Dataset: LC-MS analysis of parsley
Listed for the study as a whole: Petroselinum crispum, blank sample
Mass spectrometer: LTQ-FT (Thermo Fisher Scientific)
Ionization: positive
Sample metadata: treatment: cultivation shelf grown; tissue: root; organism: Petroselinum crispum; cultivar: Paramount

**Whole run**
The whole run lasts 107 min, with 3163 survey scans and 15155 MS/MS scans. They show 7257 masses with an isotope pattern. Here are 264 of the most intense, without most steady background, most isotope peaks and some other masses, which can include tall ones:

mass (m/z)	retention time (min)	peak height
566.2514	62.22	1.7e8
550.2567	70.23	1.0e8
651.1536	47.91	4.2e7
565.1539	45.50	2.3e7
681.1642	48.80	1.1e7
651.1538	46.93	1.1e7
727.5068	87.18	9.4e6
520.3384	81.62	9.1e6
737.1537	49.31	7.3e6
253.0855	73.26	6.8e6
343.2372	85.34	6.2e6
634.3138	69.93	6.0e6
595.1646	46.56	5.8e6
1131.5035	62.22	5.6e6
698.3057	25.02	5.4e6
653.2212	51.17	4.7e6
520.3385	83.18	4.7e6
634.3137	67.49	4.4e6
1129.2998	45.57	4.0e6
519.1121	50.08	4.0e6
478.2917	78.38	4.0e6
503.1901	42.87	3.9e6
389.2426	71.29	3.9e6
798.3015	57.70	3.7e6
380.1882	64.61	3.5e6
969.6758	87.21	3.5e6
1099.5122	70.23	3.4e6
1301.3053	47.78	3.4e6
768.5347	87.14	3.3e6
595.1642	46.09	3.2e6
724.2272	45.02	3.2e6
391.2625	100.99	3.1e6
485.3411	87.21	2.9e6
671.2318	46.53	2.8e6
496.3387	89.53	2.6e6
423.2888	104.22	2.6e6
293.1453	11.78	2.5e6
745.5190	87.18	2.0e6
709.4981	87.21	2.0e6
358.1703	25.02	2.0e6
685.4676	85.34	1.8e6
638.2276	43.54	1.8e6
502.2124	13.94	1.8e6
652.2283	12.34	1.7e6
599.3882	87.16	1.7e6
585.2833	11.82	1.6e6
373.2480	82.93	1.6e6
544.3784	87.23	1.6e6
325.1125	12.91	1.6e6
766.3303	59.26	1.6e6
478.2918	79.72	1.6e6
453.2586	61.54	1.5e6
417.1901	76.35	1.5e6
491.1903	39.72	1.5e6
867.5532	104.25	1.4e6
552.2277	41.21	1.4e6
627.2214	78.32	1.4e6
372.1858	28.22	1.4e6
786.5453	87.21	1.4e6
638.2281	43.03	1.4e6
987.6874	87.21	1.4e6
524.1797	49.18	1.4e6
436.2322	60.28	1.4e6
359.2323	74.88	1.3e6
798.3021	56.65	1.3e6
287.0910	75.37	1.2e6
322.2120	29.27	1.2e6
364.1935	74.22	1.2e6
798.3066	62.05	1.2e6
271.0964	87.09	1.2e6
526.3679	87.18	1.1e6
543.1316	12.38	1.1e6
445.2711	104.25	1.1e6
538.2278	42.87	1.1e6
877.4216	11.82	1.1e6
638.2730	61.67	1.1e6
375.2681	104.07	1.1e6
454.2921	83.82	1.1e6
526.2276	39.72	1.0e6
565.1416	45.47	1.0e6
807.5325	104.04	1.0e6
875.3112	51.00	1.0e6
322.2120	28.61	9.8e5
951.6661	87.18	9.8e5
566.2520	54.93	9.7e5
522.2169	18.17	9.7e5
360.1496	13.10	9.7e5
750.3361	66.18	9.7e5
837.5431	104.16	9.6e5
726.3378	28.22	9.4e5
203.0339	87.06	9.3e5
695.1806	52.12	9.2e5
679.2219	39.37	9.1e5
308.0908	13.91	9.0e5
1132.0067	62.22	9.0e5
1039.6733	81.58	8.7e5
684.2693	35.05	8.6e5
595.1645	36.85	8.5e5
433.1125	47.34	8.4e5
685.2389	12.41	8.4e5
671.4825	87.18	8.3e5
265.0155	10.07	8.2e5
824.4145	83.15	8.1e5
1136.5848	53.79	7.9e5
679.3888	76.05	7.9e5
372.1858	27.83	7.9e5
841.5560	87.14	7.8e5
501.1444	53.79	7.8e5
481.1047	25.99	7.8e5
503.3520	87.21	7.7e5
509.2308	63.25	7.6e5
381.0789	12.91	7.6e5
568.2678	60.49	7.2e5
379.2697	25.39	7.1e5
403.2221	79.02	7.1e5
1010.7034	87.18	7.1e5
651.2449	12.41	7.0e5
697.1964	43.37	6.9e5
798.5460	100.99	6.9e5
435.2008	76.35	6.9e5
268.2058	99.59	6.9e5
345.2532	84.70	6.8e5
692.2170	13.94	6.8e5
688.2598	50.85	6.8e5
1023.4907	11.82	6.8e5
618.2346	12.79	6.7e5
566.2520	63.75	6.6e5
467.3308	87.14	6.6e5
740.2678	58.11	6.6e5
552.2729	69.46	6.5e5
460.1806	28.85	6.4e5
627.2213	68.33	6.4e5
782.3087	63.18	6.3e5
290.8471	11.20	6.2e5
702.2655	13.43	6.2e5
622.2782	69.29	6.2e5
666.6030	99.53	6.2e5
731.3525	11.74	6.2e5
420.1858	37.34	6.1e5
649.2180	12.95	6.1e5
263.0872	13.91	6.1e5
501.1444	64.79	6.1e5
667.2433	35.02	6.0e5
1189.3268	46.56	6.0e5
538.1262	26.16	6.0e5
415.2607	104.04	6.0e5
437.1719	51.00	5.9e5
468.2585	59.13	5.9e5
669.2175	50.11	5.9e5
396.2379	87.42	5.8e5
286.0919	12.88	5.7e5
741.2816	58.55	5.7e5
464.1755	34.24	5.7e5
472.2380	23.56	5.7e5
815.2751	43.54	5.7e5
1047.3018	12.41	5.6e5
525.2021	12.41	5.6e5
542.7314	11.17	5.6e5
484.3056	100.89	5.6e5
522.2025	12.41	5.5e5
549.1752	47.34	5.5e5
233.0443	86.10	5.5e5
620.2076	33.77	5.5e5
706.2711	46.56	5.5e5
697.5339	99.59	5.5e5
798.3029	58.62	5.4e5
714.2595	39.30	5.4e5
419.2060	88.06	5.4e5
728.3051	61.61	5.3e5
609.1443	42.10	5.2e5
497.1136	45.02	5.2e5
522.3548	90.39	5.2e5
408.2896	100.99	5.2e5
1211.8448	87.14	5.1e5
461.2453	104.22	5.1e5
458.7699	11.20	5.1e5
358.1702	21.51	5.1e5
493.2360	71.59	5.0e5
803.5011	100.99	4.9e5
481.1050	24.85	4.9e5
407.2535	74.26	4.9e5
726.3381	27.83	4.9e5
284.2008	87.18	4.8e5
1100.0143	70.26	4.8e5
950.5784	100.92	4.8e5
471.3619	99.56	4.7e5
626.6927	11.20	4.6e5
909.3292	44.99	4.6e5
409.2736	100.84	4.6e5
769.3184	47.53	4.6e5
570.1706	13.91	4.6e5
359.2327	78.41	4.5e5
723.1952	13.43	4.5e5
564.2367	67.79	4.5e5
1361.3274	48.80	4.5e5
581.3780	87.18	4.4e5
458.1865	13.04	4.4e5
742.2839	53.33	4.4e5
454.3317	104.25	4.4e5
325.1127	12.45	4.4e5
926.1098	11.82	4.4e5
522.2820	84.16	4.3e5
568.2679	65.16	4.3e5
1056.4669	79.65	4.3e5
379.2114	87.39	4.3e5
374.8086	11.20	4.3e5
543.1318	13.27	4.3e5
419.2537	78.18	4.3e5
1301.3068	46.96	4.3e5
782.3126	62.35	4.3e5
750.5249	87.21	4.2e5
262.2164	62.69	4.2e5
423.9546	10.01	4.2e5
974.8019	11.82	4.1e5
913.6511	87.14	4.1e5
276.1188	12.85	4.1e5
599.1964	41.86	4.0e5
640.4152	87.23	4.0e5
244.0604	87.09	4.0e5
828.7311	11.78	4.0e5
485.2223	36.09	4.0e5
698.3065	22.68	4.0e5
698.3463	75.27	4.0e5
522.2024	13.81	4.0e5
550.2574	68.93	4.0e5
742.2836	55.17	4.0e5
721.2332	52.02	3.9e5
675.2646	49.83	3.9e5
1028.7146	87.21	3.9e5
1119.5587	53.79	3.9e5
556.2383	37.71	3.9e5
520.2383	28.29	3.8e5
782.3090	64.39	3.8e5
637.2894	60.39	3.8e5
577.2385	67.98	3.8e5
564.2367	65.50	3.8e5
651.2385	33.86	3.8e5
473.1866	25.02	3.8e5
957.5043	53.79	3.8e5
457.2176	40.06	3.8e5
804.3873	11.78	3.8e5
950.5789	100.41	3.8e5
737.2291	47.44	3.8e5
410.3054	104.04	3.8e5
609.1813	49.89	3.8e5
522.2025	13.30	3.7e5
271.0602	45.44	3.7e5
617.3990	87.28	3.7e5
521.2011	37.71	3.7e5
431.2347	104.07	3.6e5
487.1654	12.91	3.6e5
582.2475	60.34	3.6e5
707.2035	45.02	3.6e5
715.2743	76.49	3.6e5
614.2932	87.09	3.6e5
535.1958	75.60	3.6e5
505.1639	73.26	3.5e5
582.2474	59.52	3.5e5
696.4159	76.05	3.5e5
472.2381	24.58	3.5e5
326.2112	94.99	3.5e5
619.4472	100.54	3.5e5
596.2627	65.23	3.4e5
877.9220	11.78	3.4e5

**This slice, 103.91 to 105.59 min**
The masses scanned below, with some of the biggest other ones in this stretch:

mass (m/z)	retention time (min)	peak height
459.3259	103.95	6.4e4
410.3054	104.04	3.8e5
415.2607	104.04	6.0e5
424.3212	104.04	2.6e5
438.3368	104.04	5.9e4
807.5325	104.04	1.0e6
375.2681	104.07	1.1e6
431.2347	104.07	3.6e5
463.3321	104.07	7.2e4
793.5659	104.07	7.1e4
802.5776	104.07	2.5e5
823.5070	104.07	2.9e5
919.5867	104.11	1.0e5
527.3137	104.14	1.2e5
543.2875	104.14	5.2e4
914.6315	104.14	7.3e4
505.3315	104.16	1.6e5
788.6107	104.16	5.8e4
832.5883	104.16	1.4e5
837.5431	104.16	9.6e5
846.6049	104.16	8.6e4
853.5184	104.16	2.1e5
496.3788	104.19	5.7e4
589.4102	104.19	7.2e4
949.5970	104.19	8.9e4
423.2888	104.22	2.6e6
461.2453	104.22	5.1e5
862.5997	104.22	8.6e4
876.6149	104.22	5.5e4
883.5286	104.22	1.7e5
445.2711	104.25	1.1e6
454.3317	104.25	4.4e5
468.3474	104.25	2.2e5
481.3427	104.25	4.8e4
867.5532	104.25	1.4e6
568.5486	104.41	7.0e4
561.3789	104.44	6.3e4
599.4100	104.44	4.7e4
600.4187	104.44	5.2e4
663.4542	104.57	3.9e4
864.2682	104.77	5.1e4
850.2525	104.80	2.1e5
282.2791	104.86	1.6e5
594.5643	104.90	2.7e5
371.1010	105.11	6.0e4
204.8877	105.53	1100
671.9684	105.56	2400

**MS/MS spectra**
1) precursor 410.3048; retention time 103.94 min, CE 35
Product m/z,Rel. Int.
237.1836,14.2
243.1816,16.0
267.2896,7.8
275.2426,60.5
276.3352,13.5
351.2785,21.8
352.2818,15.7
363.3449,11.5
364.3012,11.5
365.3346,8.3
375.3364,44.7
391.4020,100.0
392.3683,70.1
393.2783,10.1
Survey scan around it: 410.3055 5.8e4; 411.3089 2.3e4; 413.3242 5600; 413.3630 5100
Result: Ion formula probably C27H40NO2+. Some main peaks are unassigned, so the spectrum may be mixed.

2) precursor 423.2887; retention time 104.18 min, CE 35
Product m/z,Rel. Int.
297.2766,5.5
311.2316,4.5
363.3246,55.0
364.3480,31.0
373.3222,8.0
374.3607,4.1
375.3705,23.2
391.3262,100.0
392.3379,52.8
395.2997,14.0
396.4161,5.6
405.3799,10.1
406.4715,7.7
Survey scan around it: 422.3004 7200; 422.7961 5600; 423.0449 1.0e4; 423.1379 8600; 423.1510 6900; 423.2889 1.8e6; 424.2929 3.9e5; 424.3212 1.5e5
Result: Ion formula probably C28H39O3+. This scan alone may not settle the call. Some main peaks are unassigned, so the spectrum may be mixed.

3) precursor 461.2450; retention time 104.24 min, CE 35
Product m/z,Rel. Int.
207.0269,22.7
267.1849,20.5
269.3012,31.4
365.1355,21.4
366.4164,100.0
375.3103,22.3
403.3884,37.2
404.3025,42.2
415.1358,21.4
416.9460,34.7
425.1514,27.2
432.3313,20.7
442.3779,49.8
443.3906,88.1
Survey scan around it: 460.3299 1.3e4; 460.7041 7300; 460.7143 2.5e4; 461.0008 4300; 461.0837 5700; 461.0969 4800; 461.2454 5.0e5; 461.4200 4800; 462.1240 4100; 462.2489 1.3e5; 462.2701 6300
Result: Elutes with scan 2, and the two masses fit one molecule, C28H38O3, as [M+H]+ there and [M+K]+ here. That would make the ion C28H38KO3+.

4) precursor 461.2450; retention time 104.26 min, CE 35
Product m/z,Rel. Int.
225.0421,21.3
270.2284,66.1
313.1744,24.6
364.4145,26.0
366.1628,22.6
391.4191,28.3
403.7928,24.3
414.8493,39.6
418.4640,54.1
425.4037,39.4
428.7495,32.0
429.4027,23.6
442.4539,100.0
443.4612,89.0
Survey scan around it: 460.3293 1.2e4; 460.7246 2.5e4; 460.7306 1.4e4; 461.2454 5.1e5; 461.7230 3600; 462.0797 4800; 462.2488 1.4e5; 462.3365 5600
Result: Elutes with scan 2, and the two masses fit one molecule, C28H38O3, as [M+H]+ there and [M+K]+ here. The ion is then C28H38KO3+.

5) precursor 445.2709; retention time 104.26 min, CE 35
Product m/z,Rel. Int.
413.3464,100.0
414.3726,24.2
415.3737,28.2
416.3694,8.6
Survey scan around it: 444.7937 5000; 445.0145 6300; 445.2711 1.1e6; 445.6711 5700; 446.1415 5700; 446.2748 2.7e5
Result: Comes out with scan 2, and the two masses fit one molecule, C28H38O3, as [M+H]+ there and [M+Na]+ here. The ion is then C28H38NaO3+.

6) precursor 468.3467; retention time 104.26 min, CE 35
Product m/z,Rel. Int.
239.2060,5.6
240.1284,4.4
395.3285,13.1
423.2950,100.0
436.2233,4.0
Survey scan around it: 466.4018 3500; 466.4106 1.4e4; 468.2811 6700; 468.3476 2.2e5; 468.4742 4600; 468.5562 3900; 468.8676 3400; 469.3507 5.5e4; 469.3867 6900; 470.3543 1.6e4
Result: Ion formula probably C30H46NO3+. This scan alone may not settle the call. Some main peaks are unassigned, so the spectrum may be mixed.

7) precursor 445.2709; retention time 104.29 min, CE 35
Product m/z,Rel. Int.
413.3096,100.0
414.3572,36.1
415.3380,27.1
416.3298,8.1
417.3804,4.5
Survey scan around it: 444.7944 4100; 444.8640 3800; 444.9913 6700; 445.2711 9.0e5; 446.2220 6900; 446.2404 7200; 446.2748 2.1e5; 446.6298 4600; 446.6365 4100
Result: Comes out with scan 2, and the two masses fit one molecule, C28H38O3, as [M+H]+ there and [M+Na]+ here. The ion is then C28H38NaO3+.

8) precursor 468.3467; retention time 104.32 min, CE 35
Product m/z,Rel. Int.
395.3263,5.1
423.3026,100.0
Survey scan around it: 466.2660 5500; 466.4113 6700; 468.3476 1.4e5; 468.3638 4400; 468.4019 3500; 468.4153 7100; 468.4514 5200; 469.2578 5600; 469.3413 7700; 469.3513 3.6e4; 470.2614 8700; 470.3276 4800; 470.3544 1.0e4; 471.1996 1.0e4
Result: Ion formula probably C30H46NO3+. This scan alone may not settle the call. Some main peaks are unassigned, so the spectrum may be mixed.

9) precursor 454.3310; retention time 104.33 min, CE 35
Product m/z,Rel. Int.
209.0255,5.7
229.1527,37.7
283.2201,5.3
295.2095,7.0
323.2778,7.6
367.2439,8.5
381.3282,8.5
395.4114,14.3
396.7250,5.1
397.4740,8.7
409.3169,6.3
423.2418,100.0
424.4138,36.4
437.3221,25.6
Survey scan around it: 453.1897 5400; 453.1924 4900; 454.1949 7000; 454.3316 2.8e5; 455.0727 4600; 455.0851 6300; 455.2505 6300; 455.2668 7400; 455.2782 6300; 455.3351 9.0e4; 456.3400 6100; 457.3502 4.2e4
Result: Ion formula probably C29H44NO3+. Some main peaks are unassigned, so the spectrum may be mixed.

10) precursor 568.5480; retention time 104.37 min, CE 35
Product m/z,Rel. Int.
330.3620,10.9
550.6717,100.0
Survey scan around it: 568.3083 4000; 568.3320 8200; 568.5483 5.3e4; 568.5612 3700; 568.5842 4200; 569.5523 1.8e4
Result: Likely inorganic or metal-containing ion. (p = 0.65)

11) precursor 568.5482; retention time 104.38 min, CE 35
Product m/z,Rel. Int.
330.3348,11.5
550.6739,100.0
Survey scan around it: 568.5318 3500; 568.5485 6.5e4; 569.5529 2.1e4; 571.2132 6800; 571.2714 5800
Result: Likely inorganic or metal-containing ion. (p = 0.65)

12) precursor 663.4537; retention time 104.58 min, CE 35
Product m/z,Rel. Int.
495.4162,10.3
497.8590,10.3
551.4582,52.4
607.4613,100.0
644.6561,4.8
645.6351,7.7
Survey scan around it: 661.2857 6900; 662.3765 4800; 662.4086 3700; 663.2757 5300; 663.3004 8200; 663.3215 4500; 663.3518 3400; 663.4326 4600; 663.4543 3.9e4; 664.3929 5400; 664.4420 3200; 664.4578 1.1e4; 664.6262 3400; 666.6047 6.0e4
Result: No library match. Ranked ion formulas (unconfirmed): C35H69O7P2+, score 0.11.

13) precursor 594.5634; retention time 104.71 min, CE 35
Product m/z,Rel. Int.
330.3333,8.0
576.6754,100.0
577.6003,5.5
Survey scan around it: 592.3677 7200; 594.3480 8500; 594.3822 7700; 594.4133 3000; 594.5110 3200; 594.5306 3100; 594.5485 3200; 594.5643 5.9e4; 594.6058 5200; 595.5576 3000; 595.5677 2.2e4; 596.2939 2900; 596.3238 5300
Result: Likely inorganic or metal-containing ion. This scan alone may not settle the call. (p = 0.78)

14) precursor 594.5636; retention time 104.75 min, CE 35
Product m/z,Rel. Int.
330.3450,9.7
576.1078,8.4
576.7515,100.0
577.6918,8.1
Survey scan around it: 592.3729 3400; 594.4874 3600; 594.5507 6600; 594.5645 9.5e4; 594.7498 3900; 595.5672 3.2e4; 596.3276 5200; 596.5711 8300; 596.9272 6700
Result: Likely inorganic or metal-containing ion. (p = 0.65)

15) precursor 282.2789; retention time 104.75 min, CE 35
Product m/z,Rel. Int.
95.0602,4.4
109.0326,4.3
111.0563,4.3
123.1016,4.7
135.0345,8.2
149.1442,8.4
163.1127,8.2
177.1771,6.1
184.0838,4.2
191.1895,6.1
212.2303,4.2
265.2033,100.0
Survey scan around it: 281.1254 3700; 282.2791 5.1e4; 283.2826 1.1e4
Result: Ion formula probably C18H36NO+. Some main peaks are unassigned, so the spectrum may be mixed.

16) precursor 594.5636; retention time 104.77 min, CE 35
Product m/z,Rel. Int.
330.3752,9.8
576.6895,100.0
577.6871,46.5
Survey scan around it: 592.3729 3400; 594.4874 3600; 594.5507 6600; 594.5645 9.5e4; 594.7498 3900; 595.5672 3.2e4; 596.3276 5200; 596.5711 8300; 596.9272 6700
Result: Likely inorganic or metal-containing ion. This scan alone may not settle the call. (p = 0.78)

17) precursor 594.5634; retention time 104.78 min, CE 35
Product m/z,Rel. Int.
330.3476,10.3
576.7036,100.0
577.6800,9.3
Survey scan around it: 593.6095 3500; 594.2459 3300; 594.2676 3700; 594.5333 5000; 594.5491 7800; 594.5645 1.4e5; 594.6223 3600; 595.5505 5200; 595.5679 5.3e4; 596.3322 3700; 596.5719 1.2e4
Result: Likely inorganic or metal-containing ion. (p = 0.80)

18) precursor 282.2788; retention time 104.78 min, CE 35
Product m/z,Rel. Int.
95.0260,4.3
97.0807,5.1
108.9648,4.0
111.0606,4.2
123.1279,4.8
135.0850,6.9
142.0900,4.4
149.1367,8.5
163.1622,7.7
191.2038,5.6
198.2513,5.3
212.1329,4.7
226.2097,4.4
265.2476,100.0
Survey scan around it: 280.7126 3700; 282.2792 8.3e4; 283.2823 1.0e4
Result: Ion formula probably C18H36NO+. Some main peaks are unassigned, so the spectrum may be mixed.

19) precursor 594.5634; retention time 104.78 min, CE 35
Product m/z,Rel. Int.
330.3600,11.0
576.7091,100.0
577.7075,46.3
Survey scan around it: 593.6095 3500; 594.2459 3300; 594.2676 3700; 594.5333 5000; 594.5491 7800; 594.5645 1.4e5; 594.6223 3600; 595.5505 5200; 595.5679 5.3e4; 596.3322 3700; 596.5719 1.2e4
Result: Likely inorganic or metal-containing ion. (p = 0.80)

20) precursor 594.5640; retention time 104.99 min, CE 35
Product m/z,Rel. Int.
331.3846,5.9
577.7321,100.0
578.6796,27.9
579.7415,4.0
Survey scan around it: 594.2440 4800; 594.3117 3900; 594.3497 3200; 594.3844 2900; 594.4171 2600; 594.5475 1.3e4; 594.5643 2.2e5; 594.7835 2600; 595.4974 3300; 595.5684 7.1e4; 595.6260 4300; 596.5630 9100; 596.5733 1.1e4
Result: Likely inorganic or metal-containing ion. (p = 0.65)

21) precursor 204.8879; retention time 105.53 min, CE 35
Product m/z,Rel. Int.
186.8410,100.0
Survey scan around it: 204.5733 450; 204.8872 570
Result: Likely inorganic or metal-containing ion. (p = 0.65)

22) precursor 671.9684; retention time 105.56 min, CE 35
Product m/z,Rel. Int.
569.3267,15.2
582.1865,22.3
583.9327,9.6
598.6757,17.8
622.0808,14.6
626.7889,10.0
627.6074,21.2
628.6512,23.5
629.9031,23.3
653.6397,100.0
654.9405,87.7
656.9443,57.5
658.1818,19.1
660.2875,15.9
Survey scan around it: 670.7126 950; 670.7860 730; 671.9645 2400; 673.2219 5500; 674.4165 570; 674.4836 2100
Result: Likely inorganic or metal-containing ion. (p = 0.65)

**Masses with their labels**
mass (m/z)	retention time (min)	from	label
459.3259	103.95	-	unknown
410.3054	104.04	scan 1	tentatively C27H40NO2+ (the spectrum may be mixed), which with 415.2607, 431.2347, 802.5776 and 823.5070 fits [M+NH4]+ of C27H36O2
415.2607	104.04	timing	probably [M+Na]+ of the molecule that gives 410.3054 (tentatively C27H36O2)
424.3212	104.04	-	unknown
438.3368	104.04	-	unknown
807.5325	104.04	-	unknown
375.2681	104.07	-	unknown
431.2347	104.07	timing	probably [M+K]+ of the molecule that gives 410.3054 (tentatively C27H36O2)
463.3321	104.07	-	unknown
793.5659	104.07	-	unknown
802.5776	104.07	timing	probably [2M+NH4]+ of the molecule that gives 410.3054 (tentatively C27H36O2)
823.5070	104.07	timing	probably [2M+K]+ of the molecule that gives 410.3054 (tentatively C27H36O2)
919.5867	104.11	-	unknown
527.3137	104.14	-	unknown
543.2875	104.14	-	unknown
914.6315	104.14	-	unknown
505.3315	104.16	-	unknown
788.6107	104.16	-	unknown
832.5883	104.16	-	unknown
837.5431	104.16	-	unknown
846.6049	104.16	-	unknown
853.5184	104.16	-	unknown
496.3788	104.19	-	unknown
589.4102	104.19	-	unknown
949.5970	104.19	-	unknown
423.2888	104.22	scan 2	tentatively C28H39O3+ (the spectrum may be mixed), which with 445.2711, 461.2453, 867.5532, 862.5997 and 883.5286 fits [M+H]+ of C28H38O3
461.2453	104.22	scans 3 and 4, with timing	probably [M+K]+ of the molecule that gives 423.2888 (tentatively C28H38O3)
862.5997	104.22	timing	probably [2M+NH4]+ of the molecule that gives 423.2888 (tentatively C28H38O3)
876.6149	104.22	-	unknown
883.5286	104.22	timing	probably [2M+K]+ of the molecule that gives 423.2888 (tentatively C28H38O3)
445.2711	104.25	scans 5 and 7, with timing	probably [M+Na]+ of the molecule that gives 423.2888 (tentatively C28H38O3)
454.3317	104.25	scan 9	tentatively C29H44NO3+ (the spectrum may be mixed)
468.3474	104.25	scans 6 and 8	tentatively C30H46NO3+ (the spectrum may be mixed)
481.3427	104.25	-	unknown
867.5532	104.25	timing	probably [2M+Na]+ of the molecule that gives 423.2888 (tentatively C28H38O3)
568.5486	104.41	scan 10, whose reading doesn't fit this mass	unknown
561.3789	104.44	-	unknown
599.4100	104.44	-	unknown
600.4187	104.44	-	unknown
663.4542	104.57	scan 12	unknown
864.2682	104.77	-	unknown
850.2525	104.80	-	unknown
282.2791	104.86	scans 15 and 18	tentatively C18H36NO+ (the spectrum may be mixed)
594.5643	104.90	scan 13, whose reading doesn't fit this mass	unknown
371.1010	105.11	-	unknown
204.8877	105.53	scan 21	probably an inorganic or metal-containing ion
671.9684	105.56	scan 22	probably an inorganic or metal-containing ion

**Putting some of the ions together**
- At 104.04 min, 5 masses probably come from one molecule, C27H36O2: 410.3054 [M+NH4]+, 415.2607 [M+Na]+, 431.2347 [M+K]+, 802.5776 [2M+NH4]+ and 823.5070 [2M+K]+.
- At 104.22 min, 6 masses probably come from one molecule, C28H38O3: 423.2888 [M+H]+, 445.2711 [M+Na]+, 461.2453 [M+K]+, 867.5532 [2M+Na]+, 862.5997 [2M+NH4]+ and 883.5286 [2M+K]+.